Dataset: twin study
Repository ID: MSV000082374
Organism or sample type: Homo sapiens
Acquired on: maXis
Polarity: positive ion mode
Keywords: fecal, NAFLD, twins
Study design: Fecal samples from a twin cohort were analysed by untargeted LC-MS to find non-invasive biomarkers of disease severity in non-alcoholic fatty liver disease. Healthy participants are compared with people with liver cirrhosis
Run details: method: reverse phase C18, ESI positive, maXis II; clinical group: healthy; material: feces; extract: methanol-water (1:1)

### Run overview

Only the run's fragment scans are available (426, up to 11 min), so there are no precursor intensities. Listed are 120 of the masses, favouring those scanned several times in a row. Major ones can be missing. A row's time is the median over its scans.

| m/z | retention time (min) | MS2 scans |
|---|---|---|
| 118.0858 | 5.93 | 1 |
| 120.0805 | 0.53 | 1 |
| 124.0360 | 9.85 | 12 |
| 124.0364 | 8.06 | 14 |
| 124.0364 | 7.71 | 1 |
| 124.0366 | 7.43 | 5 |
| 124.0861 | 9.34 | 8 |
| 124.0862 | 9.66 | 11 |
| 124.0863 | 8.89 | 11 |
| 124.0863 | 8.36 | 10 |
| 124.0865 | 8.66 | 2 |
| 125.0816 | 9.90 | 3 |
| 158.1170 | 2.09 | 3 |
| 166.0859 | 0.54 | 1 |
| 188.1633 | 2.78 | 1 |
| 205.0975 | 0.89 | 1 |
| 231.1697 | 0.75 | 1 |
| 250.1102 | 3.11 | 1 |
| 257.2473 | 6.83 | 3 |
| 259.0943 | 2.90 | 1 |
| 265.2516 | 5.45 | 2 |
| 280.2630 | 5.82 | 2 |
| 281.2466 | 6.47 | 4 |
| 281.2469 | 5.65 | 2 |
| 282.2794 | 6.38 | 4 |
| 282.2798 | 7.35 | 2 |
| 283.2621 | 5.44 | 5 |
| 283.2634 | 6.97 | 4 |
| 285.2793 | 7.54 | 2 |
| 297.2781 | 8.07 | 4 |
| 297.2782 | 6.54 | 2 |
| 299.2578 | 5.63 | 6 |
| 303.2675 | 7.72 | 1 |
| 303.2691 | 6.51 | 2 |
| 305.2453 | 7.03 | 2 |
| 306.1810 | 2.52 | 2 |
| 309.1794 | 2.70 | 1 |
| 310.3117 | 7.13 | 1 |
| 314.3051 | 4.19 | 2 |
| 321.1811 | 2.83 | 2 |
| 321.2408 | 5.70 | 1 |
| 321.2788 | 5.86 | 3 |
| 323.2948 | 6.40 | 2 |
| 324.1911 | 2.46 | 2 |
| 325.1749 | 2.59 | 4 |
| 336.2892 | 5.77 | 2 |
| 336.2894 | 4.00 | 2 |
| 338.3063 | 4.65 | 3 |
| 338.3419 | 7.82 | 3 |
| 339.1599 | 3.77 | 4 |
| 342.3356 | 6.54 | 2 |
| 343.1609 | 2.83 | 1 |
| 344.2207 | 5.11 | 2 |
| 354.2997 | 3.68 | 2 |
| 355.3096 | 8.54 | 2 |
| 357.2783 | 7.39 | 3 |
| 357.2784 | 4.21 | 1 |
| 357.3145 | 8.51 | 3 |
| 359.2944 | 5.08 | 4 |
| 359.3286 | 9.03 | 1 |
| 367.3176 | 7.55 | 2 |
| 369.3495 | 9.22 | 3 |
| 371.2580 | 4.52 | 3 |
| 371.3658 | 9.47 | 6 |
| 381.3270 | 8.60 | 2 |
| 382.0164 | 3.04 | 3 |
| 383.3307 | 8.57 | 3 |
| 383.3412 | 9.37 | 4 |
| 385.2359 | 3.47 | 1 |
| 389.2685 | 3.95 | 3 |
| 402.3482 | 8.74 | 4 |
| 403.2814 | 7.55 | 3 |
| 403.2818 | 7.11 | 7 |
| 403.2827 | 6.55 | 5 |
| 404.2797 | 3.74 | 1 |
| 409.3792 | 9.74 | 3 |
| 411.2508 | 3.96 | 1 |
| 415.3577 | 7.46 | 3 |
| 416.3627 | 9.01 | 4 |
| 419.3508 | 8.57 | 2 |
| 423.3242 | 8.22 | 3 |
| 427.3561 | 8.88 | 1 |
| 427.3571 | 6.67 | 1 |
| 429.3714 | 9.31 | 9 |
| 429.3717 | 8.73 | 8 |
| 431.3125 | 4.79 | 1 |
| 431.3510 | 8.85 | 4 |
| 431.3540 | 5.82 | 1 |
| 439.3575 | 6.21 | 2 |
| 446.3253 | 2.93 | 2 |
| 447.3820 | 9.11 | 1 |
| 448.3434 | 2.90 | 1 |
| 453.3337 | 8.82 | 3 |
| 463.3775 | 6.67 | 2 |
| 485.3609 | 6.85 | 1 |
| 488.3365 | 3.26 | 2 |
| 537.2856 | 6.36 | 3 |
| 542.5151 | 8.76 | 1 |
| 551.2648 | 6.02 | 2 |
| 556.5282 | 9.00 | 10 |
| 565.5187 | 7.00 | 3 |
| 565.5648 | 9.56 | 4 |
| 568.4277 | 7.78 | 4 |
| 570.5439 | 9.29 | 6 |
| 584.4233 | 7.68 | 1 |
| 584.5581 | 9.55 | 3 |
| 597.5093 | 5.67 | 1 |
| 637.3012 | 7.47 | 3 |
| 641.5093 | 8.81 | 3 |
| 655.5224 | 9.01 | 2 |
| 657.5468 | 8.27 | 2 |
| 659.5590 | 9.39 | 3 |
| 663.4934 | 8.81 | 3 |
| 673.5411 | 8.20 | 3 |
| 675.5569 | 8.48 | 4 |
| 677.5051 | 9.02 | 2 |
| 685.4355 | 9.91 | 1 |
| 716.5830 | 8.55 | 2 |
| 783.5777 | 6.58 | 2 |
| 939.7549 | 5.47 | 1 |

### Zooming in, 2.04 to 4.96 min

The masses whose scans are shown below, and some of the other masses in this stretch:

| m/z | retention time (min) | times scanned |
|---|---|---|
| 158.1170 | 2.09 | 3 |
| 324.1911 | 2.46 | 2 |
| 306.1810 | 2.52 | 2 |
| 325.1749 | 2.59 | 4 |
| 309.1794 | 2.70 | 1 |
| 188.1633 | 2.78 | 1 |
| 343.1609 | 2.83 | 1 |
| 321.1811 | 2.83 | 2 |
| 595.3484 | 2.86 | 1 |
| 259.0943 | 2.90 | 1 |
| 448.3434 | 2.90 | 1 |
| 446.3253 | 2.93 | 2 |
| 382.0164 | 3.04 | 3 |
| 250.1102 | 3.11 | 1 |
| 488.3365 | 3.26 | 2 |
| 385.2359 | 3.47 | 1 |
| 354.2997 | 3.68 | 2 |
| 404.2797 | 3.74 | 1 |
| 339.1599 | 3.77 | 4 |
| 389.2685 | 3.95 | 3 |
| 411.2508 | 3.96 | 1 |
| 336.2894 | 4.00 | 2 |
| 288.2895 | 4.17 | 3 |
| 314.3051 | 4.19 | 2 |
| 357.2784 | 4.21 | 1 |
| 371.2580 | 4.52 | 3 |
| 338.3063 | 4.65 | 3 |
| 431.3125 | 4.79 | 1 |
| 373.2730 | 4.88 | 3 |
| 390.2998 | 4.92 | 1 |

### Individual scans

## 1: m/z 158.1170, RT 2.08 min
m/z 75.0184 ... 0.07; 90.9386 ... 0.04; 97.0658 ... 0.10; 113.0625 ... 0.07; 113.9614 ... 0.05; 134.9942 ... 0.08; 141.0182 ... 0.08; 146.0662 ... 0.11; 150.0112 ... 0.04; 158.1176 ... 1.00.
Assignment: Best ion formula, uncertain: C8H16NO2+.

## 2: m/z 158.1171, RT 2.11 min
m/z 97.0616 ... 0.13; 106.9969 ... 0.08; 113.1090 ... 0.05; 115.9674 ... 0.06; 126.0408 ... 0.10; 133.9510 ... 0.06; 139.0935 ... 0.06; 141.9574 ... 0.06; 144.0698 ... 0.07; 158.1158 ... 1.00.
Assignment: Likely formula C8H15NO2 ([M+H]+, ion C8H16NO2+).

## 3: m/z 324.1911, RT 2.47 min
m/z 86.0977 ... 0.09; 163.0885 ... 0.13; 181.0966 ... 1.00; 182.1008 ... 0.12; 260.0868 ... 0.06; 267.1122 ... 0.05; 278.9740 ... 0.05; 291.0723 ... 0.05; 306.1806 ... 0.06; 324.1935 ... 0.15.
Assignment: Likely formula C16H25N3O4 ([M+H]+, ion C16H26N3O4+). A better scan would help confirm this. (p = 0.73).
Annotated peaks: 181.0966 C9H13N2O2+; 306.1806 C16H24N3O3+; 324.1935 C16H26N3O4+ (precursor)

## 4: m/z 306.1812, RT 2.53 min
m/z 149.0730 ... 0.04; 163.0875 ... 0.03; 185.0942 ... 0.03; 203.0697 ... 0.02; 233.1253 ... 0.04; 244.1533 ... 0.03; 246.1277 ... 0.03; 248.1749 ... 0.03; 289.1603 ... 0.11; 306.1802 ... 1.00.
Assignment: Best ion formula, uncertain: C16H24N3O3+. A better scan would help confirm this.

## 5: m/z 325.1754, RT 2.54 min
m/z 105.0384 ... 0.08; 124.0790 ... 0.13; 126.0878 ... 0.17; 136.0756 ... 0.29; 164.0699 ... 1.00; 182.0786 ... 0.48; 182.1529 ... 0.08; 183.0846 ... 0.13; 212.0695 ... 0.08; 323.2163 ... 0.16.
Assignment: Best ion formula, uncertain: C16H25N2O5+. (p = 0.63).
Annotated peaks: 136.0756 C8H10NO+; 164.0699 C9H10NO2+; 182.1529 C11H20NO+; 212.0695 C13H10NO2+

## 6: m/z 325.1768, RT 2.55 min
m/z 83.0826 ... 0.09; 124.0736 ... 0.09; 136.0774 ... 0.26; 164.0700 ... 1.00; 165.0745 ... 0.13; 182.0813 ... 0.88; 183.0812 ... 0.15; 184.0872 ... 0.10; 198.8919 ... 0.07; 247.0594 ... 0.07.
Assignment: Likely formula C16H24N2O5 ([M+H]+, ion C16H25N2O5+). A better scan would help confirm this. (p = 0.72).
Annotated peaks: 164.0700 C9H10NO2+; 182.0813 C9H12NO3+

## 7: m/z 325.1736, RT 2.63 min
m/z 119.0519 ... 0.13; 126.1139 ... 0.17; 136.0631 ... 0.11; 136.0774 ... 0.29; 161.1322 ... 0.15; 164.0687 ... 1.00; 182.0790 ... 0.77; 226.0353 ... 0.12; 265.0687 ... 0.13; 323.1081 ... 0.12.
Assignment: Best ion formula, uncertain: C16H25N2O5+. A better scan would help confirm this.

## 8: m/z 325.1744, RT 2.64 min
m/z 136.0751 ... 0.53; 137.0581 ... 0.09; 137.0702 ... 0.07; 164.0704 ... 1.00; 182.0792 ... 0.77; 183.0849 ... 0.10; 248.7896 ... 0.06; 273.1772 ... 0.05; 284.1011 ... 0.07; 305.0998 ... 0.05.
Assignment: Best ion formula, uncertain: C16H25N2O5+. A better scan would help confirm this. (p = 0.71).
Annotated peaks: 136.0751 C8H10NO+; 137.0702 C7H9N2O+; 164.0704 C9H10NO2+

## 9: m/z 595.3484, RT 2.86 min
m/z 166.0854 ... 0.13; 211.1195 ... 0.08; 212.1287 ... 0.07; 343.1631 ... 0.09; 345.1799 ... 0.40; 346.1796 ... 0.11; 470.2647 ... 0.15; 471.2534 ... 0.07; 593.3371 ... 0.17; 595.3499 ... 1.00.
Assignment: Best ion formula, uncertain: C33H47N4O6+. (p = 0.60).
Annotated peaks: 166.0854 C9H12NO2+; 212.1287 C11H18NO3+; 343.1631 C19H23N2O4+; 345.1799 C19H25N2O4+; 346.1796 C23H24NO2+; 471.2534 C31H35O4+; 595.3499 C33H47N4O6+ (precursor)

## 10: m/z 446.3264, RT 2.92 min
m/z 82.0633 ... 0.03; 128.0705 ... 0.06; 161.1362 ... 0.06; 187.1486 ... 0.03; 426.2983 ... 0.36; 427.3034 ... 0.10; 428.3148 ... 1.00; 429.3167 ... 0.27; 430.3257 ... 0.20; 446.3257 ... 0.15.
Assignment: Composition C27H44NO4+; not identified further. A better scan would help confirm this. (p = 0.95).
Annotated peaks: 128.0705 C6H10NO2+; 428.3148 C27H42NO3+; 446.3257 C27H44NO4+ (precursor)

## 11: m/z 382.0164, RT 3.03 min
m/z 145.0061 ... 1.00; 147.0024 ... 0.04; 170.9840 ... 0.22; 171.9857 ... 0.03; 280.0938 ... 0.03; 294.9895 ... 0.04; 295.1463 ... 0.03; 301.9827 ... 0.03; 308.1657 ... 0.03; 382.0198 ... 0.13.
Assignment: [M+H]+ of C14H11N3O6S2, probably 5'-Carboxy meloxicam, CN1C(C(=O)Nc2ncc(C(=O)O)s2)=C(O)c2ccccc2S1(=O)=O. (p = 0.76).
Structure candidates for C14H11N3O6S2 [M+H]+, most likely first: 5'-Carboxy meloxicam, CN1C(C(=O)Nc2ncc(C(=O)O)s2)=C(O)c2ccccc2S1(=O)=O: 0.76; something else: 0.24
Annotated peaks: 145.0061 C4H5N2O2S+ (piece *Nc1ncc(C(=O)O)s1)

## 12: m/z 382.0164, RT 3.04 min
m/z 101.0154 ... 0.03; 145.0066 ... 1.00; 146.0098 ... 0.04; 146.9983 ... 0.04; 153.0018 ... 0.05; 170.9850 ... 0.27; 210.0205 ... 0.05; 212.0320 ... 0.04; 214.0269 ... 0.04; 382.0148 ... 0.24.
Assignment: [M+H]+ of C14H11N3O6S2, probably 5'-Carboxy meloxicam, CN1C(C(=O)Nc2ncc(C(=O)O)s2)=C(O)c2ccccc2S1(=O)=O. (p = 0.77).
Structure candidates for C14H11N3O6S2 [M+H]+, most likely first: 5'-Carboxy meloxicam, CN1C(C(=O)Nc2ncc(C(=O)O)s2)=C(O)c2ccccc2S1(=O)=O: 0.77; something else: 0.23
Annotated peaks: 145.0066 C4H5N2O2S+ (piece *Nc1ncc(C(=O)O)s1); 170.9850 C5H3N2O3S+ (piece *C(=O)Nc1ncc(C(=O)O)s1); 210.0205 C9H8NO3S+ (piece *C1=C(O)c2ccccc2S(=O)(=O)N1C); 382.0148 C14H12N3O6S2+ (precursor)

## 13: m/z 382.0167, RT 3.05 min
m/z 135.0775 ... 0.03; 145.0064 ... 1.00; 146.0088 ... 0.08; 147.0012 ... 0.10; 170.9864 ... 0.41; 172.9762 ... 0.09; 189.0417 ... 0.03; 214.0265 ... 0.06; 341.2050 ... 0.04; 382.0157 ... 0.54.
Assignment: [M+H]+ of C14H11N3O6S2, probably 5'-Carboxy meloxicam, CN1C(C(=O)Nc2ncc(C(=O)O)s2)=C(O)c2ccccc2S1(=O)=O. (p = 0.75). Likely class: Benzothiazines.
Structure candidates for C14H11N3O6S2 [M+H]+, most likely first: 5'-Carboxy meloxicam, CN1C(C(=O)Nc2ncc(C(=O)O)s2)=C(O)c2ccccc2S1(=O)=O: 0.75; something else: 0.25
Annotated peaks: 145.0064 C4H5N2O2S+ (piece *Nc1ncc(C(=O)O)s1); 214.0265 C7H8N3O3S+; 382.0157 C14H12N3O6S2+ (precursor)

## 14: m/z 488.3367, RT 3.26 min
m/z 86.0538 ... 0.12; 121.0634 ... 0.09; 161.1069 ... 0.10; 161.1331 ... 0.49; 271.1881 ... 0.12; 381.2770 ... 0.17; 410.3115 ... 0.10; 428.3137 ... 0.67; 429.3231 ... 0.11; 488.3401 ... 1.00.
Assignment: Precursor loses C2H4O2 to 428.3137. Low-mass fragments fit 161.1069 C10H13N2+. No formula scored well. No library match.

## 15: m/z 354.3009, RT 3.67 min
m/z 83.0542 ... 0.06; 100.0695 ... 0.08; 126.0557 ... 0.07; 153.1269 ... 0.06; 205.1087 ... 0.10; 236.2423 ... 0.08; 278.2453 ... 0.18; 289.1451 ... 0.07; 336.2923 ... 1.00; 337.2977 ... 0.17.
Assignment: Best ion formula, uncertain: C21H40NO3+.

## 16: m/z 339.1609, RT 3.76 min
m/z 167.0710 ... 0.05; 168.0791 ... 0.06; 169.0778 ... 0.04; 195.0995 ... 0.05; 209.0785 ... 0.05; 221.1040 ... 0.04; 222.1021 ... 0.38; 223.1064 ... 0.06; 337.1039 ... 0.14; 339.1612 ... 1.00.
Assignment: Best ion formula, uncertain: C22H19N4+. A better scan would help confirm this.

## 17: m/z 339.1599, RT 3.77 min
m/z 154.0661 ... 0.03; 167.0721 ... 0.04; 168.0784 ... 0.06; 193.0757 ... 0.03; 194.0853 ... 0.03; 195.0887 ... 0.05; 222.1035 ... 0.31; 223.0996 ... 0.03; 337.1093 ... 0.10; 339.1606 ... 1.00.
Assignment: Best ion formula, uncertain: C22H19N4+. A better scan would help confirm this.

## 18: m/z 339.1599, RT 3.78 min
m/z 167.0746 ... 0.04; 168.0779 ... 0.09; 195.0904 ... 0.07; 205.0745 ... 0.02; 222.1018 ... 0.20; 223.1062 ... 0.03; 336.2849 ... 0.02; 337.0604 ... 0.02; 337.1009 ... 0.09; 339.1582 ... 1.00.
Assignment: Tentatively 2,5-bis(3-indolylmethyl)pyrazine, c1ccc2c(Cc3cnc(Cc4c[nH]c5ccccc45)cn3)c[nH]c2c1 (C22H18N4, [M+H]+).

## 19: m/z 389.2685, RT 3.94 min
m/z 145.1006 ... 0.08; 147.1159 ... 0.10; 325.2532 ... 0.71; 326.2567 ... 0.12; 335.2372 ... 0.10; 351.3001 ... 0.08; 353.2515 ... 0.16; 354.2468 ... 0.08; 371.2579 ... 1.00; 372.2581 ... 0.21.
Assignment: Composition C24H37O4+; not identified further. A better scan would help confirm this. (p = 0.96).
Structure candidates for C24H36O4 [M+H]+, most likely first: 3,12-Diketocholanic acid, CC(CCC(=O)O)C1CCC2C3CCC4CC(=O)CCC4(C)C3CC(=O)C12C: 0.10; 3alpha-Hydroxy-12-oxo-5beta-chol-8(14)-en-24-oic Acid, CC(CCC(=O)O)C1CCC2=C3CCC4CC(O)CCC4(C)C3CC(=O)C21C: 0.04; 7,12-Dioxo-5beta-cholan-24-oic acid, CC(CCC(=O)O)C1CCC2C3C(=O)CC4CCCCC4(C)C3CC(=O)C12C: 0.03; something else: 0.83
Annotated peaks: 145.1006 C11H13+; 147.1159 C11H15+; 325.2532 C23H33O+; 335.2372 C24H31O+; 371.2579 C24H35O3+

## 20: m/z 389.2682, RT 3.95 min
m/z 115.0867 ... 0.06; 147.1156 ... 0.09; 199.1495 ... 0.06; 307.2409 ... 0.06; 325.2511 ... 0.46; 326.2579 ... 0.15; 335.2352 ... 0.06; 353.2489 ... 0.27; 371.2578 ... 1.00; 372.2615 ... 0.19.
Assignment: Tentatively 3,12-Diketocholanic acid, CC(CCC(=O)O)C1CCC2C3CCC4CC(=O)CCC4(C)C3CC(=O)C12C or a related isomer (C24H36O4, [M+H]+). (p = 0.51).
Structure candidates for C24H36O4 [M+H]+, most likely first: 3,12-Diketocholanic acid, CC(CCC(=O)O)C1CCC2C3CCC4CC(=O)CCC4(C)C3CC(=O)C12C: 0.32; 7,12-Dioxo-5beta-cholan-24-oic acid, CC(CCC(=O)O)C1CCC2C3C(=O)CC4CCCCC4(C)C3CC(=O)C12C: 0.05; something else: 0.63
Annotated peaks: 147.1156 C11H15+; 307.2409 C23H31+; 325.2511 C23H33O+; 326.2579 C23H34O+•; 335.2352 C24H31O+; 371.2578 C24H35O3+

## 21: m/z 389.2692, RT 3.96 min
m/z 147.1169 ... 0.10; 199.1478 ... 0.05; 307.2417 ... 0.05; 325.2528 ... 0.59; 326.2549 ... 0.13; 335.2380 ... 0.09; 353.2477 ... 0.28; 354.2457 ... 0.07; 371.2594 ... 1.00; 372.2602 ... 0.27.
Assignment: Composition C24H37O4+; not identified further. A better scan would help confirm this.

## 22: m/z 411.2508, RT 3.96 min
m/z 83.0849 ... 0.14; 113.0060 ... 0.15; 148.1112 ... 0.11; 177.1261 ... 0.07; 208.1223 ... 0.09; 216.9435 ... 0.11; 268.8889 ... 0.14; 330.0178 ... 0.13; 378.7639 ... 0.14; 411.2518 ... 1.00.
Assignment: Elutes with scan 20, and together they fit one molecule, C24H36O4, as [M+H]+ there and [M+Na]+ here. That would make the ion C24H36NaO4+.

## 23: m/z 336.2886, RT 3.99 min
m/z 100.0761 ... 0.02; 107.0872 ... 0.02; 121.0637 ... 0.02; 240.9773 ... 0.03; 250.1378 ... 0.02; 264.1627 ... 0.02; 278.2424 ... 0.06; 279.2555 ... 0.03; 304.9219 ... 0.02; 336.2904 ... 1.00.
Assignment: Best ion formula, uncertain: C21H38NO2+. A better scan would help confirm this.

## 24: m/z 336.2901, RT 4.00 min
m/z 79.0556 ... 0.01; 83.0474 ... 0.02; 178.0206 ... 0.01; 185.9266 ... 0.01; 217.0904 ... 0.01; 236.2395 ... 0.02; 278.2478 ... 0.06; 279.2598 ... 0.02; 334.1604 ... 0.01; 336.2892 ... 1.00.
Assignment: Best ion formula, uncertain: C21H38NO2+.

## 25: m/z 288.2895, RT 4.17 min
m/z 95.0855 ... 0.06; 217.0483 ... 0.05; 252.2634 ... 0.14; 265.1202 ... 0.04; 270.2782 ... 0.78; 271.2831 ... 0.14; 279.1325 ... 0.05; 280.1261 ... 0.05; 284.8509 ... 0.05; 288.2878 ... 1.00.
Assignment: Likely formula C17H37NO2 ([M+H]+, ion C17H38NO2+). (p = 0.83).
Annotated peaks: 95.0855 C7H11+; 270.2782 C17H36NO+; 288.2878 C17H38NO2+ (precursor)

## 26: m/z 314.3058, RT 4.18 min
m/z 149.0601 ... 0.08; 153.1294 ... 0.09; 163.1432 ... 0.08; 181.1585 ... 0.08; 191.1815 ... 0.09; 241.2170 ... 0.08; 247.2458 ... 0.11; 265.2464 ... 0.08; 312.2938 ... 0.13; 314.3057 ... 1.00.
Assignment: Best ion formula, uncertain: C19H40NO2+.

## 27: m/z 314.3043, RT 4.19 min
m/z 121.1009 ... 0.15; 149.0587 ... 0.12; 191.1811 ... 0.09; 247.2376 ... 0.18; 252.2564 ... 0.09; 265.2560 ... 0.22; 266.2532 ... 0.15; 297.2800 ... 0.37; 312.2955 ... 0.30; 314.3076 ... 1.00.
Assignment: No formula scored well. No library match.

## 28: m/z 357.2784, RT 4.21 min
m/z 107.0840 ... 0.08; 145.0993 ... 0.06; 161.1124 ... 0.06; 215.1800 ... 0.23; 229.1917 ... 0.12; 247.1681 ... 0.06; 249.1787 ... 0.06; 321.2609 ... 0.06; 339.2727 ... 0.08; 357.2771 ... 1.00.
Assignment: Composition C24H37O2+; not identified further.

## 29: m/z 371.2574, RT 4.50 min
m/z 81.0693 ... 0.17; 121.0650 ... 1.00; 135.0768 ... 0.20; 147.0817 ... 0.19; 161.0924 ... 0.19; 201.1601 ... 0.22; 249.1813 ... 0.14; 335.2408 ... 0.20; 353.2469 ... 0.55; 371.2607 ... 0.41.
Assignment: Composition C24H35O3+; not identified further. A better scan would help confirm this. (p = 0.95).
Annotated peaks: 81.0693 C6H9+; 121.0650 C8H9O+; 353.2469 C24H33O2+; 371.2607 C24H35O3+ (precursor)

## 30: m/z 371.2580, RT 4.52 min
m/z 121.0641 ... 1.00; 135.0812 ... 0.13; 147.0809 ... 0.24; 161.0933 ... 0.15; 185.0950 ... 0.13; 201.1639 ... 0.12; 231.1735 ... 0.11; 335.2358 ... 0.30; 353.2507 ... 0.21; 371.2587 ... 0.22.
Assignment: Composition C24H35O3+; not identified further. A better scan would help confirm this. (p = 0.95).
Annotated peaks: 121.0641 C8H9O+; 147.0809 C10H11O+; 185.0950 C13H13O+; 201.1639 C15H21+; 231.1735 C16H23O+; 335.2358 C24H31O+; 371.2587 C24H35O3+ (precursor)

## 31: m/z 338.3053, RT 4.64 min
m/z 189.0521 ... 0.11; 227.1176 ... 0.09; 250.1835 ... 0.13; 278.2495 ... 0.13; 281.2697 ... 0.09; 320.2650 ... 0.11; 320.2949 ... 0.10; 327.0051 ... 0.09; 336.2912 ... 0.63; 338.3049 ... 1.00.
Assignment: Best ion formula, uncertain: C21H40NO2+.

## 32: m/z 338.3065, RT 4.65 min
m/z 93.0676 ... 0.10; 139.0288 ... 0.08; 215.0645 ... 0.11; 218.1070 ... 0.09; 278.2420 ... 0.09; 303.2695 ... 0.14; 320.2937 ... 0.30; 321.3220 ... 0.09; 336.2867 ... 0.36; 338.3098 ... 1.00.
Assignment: Precursor loses H2O to 320.2937, H2O + NH3 to 303.2695. No formula scored well. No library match.

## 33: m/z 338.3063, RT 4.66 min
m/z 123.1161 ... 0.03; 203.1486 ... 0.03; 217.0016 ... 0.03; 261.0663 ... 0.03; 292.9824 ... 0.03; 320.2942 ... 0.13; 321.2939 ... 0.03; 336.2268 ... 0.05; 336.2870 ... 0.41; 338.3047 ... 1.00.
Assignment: Best ion formula, uncertain: C21H40NO2+.

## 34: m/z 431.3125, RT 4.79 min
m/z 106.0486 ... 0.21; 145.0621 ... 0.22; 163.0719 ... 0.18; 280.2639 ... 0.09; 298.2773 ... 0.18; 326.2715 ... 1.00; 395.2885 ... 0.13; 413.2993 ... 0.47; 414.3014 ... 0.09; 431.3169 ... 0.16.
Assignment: Best ion formula, uncertain: C27H43O4+. A better scan would help confirm this. Much of the strong signal is not assigned to this ion.

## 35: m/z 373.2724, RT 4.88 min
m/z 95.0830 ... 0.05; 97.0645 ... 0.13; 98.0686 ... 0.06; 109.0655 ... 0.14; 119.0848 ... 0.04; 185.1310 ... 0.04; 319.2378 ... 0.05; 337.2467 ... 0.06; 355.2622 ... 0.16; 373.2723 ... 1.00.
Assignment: Composition C24H37O3+; not identified further.

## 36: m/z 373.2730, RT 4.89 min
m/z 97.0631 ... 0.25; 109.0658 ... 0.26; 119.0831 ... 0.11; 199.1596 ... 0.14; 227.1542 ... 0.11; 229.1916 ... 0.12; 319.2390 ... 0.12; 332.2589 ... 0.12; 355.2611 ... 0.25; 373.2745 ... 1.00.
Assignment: Composition C24H37O3+; not identified further.

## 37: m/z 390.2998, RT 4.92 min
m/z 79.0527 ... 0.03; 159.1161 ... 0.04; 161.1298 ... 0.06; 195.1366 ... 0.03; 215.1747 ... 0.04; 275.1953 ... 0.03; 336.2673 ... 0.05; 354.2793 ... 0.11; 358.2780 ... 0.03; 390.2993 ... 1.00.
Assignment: Best ion formula, uncertain: C24H40NO3+.

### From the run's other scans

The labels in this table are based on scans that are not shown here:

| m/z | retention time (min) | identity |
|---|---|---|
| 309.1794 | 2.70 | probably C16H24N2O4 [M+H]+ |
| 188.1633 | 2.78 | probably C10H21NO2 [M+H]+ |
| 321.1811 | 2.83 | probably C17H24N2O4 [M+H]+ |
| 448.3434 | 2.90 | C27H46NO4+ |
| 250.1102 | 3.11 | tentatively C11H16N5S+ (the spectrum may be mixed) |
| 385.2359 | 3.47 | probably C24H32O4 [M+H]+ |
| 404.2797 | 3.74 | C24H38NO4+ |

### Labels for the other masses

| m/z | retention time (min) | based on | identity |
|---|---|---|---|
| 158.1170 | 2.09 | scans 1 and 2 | probably C8H15NO2 [M+H]+ |
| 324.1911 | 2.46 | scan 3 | probably C16H25N3O4 [M+H]+ |
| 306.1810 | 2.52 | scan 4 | tentatively C16H24N3O3+ |
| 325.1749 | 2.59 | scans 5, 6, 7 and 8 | probably C16H24N2O5 [M+H]+ |
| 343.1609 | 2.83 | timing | probably [M+Na]+ of the molecule that gives 321.1811 (C17H24N2O4) |
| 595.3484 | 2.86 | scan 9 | tentatively C33H47N4O6+ |
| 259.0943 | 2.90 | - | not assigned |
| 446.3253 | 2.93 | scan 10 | probably C27H44NO4+ |
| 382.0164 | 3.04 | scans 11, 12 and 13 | likely 5'-Carboxy meloxicam, C14H11N3O6S2 [M+H]+ |
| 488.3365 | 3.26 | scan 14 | not assigned |
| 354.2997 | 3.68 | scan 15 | tentatively C21H40NO3+ |
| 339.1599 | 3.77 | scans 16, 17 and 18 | tentatively 2,5-bis(3-indolylmethyl)pyrazine, C22H18N4 [M+H]+ |
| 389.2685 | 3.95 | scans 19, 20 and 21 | tentatively 3,12-Diketocholanic acid or an isomer, C24H36O4 [M+H]+ |
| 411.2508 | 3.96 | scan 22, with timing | probably [M+Na]+ of the molecule that gives 389.2685 (tentatively 3,12-Diketocholanic acid or an isomer) |
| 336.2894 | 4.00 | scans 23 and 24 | tentatively C21H38NO2+ |
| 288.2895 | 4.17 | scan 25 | probably C17H37NO2 [M+H]+ |
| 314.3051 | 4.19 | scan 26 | tentatively C19H40NO2+ |
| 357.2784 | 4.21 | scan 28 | probably C24H37O2+ |
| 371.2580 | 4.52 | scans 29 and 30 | probably C24H35O3+ |
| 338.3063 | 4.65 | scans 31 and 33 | tentatively C21H40NO2+ |
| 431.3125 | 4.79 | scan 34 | tentatively C27H43O4+ (the spectrum may be mixed) |
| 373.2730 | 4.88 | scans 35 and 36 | probably C24H37O3+ |
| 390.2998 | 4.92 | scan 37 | tentatively C24H40NO3+ |

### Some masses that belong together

- At 2.83 min, 2 masses probably come from one molecule, C17H24N2O4: 321.1811 [M+H]+ and 343.1609 [M+Na]+.
- At 3.95 min, 2 masses probably come from one molecule, tentatively 3,12-Diketocholanic acid or an isomer (C24H36O4): 389.2685 [M+H]+ and 411.2508 [M+Na]+.